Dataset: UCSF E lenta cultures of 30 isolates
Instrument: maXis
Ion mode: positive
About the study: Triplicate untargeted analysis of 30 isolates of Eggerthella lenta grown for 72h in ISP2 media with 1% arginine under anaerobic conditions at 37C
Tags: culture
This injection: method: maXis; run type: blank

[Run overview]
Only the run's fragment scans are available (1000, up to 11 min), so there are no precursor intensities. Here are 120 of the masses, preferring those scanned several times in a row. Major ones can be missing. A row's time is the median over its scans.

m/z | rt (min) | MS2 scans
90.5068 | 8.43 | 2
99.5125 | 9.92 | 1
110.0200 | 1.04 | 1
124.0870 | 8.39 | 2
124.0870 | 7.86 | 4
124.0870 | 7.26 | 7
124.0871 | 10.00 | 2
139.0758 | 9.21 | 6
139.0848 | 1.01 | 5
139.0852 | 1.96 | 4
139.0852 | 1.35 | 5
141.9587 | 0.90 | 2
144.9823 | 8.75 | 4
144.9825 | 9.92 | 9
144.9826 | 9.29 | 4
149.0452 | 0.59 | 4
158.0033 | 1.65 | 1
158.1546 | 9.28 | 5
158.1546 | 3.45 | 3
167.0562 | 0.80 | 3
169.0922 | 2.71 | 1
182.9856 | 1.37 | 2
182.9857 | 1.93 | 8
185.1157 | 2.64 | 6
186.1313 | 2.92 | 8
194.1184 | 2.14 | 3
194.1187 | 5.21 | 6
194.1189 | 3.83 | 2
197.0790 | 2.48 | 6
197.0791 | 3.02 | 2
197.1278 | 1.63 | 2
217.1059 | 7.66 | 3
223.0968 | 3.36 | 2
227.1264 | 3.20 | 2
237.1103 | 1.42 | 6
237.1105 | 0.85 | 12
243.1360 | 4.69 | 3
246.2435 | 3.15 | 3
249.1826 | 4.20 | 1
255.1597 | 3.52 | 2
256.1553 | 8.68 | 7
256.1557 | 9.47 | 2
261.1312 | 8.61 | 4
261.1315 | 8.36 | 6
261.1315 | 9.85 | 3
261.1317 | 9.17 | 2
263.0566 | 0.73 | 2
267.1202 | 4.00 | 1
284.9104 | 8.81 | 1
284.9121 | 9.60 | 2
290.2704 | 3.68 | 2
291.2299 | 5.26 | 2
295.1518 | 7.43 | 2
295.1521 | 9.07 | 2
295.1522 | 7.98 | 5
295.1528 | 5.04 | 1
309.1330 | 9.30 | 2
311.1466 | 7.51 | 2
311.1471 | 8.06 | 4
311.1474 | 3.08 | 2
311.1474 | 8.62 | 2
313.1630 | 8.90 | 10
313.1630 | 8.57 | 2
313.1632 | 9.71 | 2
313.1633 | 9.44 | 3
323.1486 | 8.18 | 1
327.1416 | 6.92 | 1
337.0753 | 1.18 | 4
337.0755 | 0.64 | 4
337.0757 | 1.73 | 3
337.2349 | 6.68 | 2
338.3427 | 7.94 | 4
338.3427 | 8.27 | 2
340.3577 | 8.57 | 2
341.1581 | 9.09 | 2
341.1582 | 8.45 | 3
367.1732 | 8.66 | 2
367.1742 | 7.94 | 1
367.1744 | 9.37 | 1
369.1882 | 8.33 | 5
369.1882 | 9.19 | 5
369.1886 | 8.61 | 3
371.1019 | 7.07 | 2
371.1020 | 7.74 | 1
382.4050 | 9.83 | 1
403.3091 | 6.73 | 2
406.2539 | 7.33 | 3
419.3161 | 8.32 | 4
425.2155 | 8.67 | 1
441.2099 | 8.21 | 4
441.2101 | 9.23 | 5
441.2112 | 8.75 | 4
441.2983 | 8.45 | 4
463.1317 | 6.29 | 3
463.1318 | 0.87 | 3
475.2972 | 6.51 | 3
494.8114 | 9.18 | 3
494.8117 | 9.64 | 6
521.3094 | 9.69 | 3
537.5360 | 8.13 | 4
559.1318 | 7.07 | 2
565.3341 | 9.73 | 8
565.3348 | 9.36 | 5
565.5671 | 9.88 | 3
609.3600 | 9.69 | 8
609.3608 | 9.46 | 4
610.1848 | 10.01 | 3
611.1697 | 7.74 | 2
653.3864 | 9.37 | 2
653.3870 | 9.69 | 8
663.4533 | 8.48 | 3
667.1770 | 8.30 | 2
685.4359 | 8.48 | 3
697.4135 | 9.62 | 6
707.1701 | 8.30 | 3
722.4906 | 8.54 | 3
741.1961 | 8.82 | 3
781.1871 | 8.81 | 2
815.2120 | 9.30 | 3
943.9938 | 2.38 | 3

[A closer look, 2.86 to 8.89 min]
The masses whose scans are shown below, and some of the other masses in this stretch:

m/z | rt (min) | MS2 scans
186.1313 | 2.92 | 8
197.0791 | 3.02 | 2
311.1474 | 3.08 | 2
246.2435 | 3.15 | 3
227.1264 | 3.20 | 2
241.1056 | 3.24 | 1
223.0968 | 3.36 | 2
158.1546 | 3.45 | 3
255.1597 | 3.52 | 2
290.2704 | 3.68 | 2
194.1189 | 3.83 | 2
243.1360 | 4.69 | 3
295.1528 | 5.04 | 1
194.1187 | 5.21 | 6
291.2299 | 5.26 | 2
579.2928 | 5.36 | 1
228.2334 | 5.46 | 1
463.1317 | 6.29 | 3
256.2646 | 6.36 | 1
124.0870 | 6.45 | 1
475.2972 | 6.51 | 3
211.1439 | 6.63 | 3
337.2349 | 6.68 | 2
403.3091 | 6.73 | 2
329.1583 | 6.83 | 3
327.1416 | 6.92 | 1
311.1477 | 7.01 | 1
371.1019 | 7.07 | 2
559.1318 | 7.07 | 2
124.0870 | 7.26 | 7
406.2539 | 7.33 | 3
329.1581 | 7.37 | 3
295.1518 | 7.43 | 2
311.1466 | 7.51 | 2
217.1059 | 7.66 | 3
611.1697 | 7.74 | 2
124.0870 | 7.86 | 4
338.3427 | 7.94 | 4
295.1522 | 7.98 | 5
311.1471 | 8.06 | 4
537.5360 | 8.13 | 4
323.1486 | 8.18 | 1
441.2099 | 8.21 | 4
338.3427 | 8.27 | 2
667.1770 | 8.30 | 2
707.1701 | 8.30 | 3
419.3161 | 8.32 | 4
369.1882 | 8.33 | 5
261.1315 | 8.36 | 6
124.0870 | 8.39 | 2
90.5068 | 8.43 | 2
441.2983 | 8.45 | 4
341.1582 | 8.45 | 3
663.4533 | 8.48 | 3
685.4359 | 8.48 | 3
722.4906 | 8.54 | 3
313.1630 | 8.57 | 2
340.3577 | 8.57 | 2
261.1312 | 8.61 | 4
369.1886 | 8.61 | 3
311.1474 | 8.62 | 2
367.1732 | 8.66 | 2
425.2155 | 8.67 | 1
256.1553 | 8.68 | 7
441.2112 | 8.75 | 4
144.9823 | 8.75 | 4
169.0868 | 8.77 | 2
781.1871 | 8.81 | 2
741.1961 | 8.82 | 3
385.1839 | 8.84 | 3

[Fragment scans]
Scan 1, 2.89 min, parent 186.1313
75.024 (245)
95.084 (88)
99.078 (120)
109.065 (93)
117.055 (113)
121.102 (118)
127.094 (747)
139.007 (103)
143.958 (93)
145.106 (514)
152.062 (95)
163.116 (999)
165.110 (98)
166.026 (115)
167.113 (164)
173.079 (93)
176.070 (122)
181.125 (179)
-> Formula: undetermined. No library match.

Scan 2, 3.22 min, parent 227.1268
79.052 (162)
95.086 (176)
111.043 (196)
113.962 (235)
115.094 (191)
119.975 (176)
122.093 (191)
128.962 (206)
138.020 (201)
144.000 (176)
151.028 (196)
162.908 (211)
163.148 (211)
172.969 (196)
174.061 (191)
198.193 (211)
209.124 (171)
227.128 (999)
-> Tentative composition C12H19O4+. The call may need more than this one scan. Much of the strong signal is not assigned to this ion.

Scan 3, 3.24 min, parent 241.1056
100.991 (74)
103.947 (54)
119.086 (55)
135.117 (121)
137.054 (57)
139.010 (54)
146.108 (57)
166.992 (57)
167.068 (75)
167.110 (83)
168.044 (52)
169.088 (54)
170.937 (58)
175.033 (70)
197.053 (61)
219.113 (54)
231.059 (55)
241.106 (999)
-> Low-mass fragments fit 119.086 C9H11+. Formula: undetermined. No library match.

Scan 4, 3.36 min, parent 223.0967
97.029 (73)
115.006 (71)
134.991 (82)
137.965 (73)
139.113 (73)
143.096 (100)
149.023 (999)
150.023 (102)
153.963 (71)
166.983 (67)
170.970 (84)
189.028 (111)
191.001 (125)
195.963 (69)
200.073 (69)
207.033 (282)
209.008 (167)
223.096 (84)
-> Likely formula C12H14O4 ([M+H]+, ion C12H15O4+).
Possible structures for C12H14O4 [M+H]+ (probability): Diethyl phthalate, CCOC(=O)c1ccccc1C(=O)OCC (0.25) | Monobutyl phthalate, CCCCOC(=O)c1ccccc1C(=O)O (0.09) | something else (0.66)
Peaks: 97.029 C5H5O2+ | 139.113 C9H15O+ | 149.023 C8H5O3+ | 223.096 C12H15O4+ (precursor)

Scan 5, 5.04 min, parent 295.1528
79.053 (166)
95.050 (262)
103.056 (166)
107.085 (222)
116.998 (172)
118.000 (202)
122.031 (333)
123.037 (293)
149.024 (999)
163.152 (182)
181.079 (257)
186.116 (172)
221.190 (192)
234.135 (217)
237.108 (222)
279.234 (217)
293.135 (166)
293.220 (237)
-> Low-mass fragments fit 107.085 C8H11+, 95.050 C6H7O+. Formula: undetermined. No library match.

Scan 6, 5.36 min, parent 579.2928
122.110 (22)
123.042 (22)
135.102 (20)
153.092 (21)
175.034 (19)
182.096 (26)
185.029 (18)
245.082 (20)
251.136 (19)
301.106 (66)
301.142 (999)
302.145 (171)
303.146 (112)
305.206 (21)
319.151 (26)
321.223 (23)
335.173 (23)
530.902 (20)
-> The ion is C32H44NaO8+.
Peaks: 301.106 C15H18NaO5+ | 301.142 C16H22NaO4+

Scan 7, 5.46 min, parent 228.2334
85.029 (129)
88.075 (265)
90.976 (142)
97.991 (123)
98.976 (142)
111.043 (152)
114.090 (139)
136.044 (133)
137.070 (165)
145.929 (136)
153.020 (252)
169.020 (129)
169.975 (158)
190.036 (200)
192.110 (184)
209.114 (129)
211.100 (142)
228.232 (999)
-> Tentative composition C14H30NO+. The call may need more than this one scan. Much of the strong signal is not assigned to this ion.

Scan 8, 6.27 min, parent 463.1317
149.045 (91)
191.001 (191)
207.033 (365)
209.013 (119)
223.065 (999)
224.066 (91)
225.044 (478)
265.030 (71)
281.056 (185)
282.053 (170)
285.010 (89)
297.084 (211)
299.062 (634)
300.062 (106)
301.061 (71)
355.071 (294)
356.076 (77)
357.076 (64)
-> Reads as siloxane background ion.

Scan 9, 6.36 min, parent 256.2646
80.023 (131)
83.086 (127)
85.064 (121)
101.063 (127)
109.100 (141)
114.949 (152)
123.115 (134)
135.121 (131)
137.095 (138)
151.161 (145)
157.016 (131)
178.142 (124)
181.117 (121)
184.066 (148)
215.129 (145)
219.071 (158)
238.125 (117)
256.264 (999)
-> Tentative composition C16H34NO+. Much of the strong signal is not assigned to this ion.

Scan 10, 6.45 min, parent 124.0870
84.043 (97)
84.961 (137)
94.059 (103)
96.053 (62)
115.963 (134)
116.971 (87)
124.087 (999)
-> Tentative composition C6H10N3+. A better scan would help confirm this.

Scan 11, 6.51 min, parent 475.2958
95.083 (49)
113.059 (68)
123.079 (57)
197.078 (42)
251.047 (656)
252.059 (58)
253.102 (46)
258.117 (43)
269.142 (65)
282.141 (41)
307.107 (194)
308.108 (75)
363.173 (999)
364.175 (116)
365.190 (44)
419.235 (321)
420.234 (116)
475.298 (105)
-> Likely formula C28H43O4P ([M+H]+, ion C28H44O4P+).
Peaks: 251.047 C12H12O4P+ | 363.173 C20H28O4P+ | 365.190 C20H30O4P+ | 419.235 C24H36O4P+ | 475.298 C28H44O4P+ (precursor)

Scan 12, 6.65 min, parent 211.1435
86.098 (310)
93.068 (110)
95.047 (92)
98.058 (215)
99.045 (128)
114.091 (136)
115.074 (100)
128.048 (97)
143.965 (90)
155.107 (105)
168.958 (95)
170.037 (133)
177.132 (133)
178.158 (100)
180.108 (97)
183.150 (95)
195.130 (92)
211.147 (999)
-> Neutral losses: CO to 183.150. Low-mass fragments fit 155.107 C9H15O2+, 99.045 C5H7O2+. Formula: undetermined. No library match.

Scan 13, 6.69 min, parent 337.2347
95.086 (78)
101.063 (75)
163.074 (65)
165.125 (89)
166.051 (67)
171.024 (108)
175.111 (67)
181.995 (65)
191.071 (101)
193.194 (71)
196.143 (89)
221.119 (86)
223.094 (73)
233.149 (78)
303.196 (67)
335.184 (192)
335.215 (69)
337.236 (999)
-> The ion is C18H34NaO4+. This ion alone may not settle the call.

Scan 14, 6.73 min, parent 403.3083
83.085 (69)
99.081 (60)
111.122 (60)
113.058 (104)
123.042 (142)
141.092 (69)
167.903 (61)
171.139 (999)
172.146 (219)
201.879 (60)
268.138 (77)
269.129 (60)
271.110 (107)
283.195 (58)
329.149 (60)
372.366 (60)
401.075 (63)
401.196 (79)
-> Low-mass fragments fit 171.139 C10H19O2+, 141.092 C8H13O2+, 99.081 C6H11O+, 83.085 C6H11+. Tentative formulas, best first: C23H39N4O2+, score 0.11. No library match.

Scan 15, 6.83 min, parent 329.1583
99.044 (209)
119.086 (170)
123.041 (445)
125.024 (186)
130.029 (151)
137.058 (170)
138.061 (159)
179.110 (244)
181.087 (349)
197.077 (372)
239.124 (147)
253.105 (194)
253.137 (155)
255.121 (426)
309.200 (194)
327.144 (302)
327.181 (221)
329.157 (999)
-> Tentative composition C14H26NaO7+. This ion alone may not settle the call.

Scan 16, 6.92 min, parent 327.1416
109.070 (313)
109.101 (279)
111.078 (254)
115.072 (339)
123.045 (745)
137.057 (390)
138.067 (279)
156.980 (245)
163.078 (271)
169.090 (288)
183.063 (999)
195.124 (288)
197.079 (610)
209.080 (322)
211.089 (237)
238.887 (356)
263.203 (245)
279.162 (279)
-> Tentative composition C14H24NaO7+. The call may need more than this one scan.

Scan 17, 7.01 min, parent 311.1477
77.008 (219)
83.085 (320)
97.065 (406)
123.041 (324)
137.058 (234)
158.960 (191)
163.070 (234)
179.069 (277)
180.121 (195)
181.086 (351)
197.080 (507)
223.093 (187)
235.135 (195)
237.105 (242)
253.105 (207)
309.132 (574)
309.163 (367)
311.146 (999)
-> Tentative composition C14H24NaO6+. A better scan would help confirm this.

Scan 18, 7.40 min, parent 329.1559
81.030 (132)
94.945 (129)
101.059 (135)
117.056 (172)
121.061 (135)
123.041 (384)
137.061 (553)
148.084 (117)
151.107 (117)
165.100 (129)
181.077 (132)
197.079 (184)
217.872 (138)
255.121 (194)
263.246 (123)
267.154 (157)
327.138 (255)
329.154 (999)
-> Low-mass fragments fit 151.107 C5H15N2O3+. Formula: undetermined. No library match.

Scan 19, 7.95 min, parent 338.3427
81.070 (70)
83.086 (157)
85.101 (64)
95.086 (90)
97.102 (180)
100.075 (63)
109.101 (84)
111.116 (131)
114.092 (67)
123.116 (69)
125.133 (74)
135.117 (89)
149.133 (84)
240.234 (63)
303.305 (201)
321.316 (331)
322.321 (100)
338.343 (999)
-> [M+H]+ of FA 22:1 amide, C22H43NO; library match, given at the level the spectrum supports. Double-bond position and branching are not determined.
Peaks: 81.070 C6H9+ | 83.086 C6H11+ | 85.101 C6H13+ | 95.086 C7H11+ | 97.102 C7H13+ | 109.101 C8H13+ | 114.092 C6H12NO+ | 123.116 C9H15+ | 125.133 C9H17+ | 135.117 C10H15+ | 149.133 C11H17+ | 303.305 C22H39+ | 321.316 C22H41O+ | 338.343 C22H44NO+ (precursor)

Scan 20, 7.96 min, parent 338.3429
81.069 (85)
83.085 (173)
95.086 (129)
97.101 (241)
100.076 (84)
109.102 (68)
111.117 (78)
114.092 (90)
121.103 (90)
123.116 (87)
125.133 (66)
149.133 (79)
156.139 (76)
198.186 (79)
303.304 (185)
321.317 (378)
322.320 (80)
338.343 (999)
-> FA 22:1 amide, C22H43NO, [M+H]+ (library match). Double-bond position and branching are not determined.
Peaks: 81.069 C6H9+ | 83.085 C6H11+ | 95.086 C7H11+ | 97.101 C7H13+ | 100.076 C5H10NO+ | 109.102 C8H13+ | 111.117 C8H15+ | 114.092 C6H12NO+ | 123.116 C9H15+ | 125.133 C9H17+ | 149.133 C11H17+ | 156.139 C9H18NO+ | 198.186 C12H24NO+ | 303.304 C22H39+ | 321.317 C22H41O+ | 338.343 C22H44NO+ (precursor)

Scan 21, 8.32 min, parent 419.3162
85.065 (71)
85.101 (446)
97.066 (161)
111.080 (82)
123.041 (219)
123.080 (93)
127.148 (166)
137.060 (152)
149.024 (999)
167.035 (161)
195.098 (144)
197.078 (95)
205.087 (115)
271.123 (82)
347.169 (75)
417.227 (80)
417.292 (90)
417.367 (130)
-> The ion is C26H43O4+. Class: Benzene and substituted derivatives.
Possible structures for C26H42O4 [M+H]+ (probability): Diisononyl phthalate, CC(C)CCCCCCOC(=O)c1ccccc1C(=O)OCCCCCCC(C)C (0.25) | bis(4,5-dimethylheptyl) benzene-1,2-dicarboxylate, CCC(C)C(C)CCCOC(=O)c1ccccc1C(=O)OCCCC(C)C(C)CC (0.05) | Octyl decyl phthalate, CCCCCCCCCCOC(=O)c1ccccc1C(=O)OCCCCCCCC (0.04) | something else (0.66)
Peaks: 85.065 C5H9O+ | 85.101 C6H13+ | 111.080 C7H11O+ | 123.080 C8H11O+ | 127.148 C9H19+ | 137.060 C8H9O2+ | 149.024 C8H5O3+ | 167.035 C8H7O4+ | 205.087 C12H13O3+

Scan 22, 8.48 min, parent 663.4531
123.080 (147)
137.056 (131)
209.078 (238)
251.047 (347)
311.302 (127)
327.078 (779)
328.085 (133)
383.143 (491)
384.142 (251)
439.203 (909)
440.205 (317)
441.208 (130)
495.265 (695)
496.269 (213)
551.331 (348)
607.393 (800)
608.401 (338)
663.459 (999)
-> [M+H]+ of C42H63O4P. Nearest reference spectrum Tris(2,4-di-tert-butylphenyl)phosphate, CC(C)(C)c1ccc(OP(=O)(Oc2ccc(C(C)(C)C)cc2C(C)(C)C)Oc2ccc(C(C)(C)C)cc2C(C)(C)C)c(C(C)(C)C)c1; the fit is partial, so an isomer is as likely.
Peaks: 327.078 C18H16O4P+ | 383.143 C22H24O4P+ | 439.203 C26H32O4P+ | 495.265 C30H40O4P+ | 551.331 C34H48O4P+ | 607.393 C38H56O4P+ | 608.401 C38H57O4P+• | 663.459 C42H64O4P+ (precursor)

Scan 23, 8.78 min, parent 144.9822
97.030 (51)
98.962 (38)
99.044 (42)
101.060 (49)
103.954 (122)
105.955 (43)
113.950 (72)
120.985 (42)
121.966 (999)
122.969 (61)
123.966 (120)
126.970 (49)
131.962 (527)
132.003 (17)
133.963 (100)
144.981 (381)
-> Reads as inorganic or metal-containing ion.

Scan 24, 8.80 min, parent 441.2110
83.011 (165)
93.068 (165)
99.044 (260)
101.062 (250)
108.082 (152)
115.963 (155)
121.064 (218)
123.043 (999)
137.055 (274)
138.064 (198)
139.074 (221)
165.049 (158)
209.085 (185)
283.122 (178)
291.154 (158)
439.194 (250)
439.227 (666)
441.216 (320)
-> Formula: undetermined. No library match.

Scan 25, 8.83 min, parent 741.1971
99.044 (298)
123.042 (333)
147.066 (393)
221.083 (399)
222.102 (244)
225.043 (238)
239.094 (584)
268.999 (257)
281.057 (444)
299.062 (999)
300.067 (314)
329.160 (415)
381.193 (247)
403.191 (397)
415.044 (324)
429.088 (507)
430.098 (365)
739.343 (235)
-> Reads as siloxane background ion. A better scan would help confirm this.

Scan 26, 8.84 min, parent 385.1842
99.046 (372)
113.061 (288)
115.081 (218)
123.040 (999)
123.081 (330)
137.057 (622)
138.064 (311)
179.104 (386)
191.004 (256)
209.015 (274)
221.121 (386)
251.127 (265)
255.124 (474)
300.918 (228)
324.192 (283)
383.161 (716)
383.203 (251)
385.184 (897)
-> Tentative composition C19H29O8+. A better scan would help confirm this. Much of the strong signal is not assigned to this ion.

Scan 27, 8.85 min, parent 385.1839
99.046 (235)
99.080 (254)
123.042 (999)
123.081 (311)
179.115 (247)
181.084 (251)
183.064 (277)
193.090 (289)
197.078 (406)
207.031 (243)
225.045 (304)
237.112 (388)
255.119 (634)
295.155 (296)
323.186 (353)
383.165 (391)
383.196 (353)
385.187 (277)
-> Tentative composition C19H29O8+. A better scan would help confirm this. Much of the strong signal is not assigned to this ion.

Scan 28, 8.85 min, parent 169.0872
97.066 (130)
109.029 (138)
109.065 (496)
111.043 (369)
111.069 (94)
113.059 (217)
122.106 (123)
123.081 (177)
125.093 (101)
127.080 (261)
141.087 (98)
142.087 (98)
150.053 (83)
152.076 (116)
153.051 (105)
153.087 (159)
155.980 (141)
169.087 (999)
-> The ion is C9H13O3+. A better scan would help confirm this.

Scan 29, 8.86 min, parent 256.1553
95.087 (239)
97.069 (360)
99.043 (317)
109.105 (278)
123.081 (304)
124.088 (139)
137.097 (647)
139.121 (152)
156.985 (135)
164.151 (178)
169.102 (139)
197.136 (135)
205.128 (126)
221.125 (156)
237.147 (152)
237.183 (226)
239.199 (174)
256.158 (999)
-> Low-mass fragments fit 137.097 C9H13O+, 123.081 C8H11O+, 95.087 C7H11+. Formula: undetermined. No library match.

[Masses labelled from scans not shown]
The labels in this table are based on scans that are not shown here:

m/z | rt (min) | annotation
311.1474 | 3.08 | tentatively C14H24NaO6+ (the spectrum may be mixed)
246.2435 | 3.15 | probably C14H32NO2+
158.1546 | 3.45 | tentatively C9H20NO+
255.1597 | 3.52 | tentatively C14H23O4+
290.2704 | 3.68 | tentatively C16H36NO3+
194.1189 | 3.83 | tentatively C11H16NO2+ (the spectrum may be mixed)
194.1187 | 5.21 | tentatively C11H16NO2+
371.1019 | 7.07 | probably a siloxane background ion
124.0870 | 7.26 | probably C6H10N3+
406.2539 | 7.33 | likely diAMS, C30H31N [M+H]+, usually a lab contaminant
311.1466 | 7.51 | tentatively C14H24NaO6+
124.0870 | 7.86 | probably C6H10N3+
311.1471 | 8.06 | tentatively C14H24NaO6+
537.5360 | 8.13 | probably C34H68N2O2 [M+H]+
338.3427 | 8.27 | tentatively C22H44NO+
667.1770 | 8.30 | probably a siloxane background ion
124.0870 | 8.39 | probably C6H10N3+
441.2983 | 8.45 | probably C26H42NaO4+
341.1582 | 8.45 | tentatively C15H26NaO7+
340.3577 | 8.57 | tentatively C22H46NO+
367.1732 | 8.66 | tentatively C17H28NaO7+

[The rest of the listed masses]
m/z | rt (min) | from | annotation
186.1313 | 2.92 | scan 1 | unlabelled
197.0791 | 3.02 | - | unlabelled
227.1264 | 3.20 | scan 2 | tentatively C12H19O4+ (the spectrum may be mixed)
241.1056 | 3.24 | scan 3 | unlabelled
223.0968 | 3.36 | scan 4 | probably C12H14O4 [M+H]+
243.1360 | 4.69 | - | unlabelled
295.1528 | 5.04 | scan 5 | unlabelled
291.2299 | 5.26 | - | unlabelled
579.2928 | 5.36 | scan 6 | C32H44NaO8+
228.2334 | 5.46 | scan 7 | tentatively C14H30NO+ (the spectrum may be mixed)
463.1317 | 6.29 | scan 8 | probably a siloxane background ion
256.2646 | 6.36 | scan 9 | tentatively C16H34NO+ (the spectrum may be mixed)
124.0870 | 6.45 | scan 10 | tentatively C6H10N3+
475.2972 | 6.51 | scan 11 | probably C28H43O4P [M+H]+
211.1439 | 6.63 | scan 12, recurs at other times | unlabelled (perhaps background, or a peak's tail)
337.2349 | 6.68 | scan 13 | probably C18H34NaO4+
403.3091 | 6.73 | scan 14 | unlabelled
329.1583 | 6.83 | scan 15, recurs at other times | tentatively C14H26NaO7+ (perhaps background, or a peak's tail)
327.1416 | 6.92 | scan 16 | tentatively C14H24NaO7+
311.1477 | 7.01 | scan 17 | tentatively C14H24NaO6+
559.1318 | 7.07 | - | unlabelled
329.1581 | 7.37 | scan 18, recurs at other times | unlabelled (perhaps background, or a peak's tail)
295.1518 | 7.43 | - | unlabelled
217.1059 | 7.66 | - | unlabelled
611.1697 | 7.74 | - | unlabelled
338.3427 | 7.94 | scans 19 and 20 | putatively FA 22:1 amide, C22H43NO [M+H]+, usually a lab contaminant
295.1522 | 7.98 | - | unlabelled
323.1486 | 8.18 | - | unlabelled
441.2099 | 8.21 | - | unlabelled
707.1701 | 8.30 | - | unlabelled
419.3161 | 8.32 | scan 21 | C26H43O4+
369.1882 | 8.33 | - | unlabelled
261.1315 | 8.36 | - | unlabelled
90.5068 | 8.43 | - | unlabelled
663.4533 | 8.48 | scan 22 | tentatively Tris(2,4-di-tert-butylphenyl)phosphate or an isomer, C42H63O4P [M+H]+, usually a lab contaminant
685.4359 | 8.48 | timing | probably [M+Na]+ of the molecule that gives 663.4533 (tentatively Tris(2,4-di-tert-butylphenyl)phosphate or an isomer), usually a lab contaminant
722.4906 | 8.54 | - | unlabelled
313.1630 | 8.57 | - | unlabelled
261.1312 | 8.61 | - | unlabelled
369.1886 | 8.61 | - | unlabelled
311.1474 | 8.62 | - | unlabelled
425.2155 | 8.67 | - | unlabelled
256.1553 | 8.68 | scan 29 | unlabelled
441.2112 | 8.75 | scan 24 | unlabelled
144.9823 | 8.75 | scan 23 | probably an inorganic or metal-containing ion
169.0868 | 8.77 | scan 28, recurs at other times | probably C9H13O3+ (perhaps background, or a peak's tail)
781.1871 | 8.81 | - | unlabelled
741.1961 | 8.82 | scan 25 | probably a siloxane background ion
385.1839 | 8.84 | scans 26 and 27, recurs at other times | tentatively C19H29O8+ (the spectrum may be mixed) (perhaps background, or a peak's tail)

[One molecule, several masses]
- At 8.48 min, 2 masses probably come from one molecule, tentatively Tris(2,4-di-tert-butylphenyl)phosphate or an isomer (C42H63O4P), usually a lab contaminant: 663.4533 [M+H]+ and 685.4359 [M+Na]+.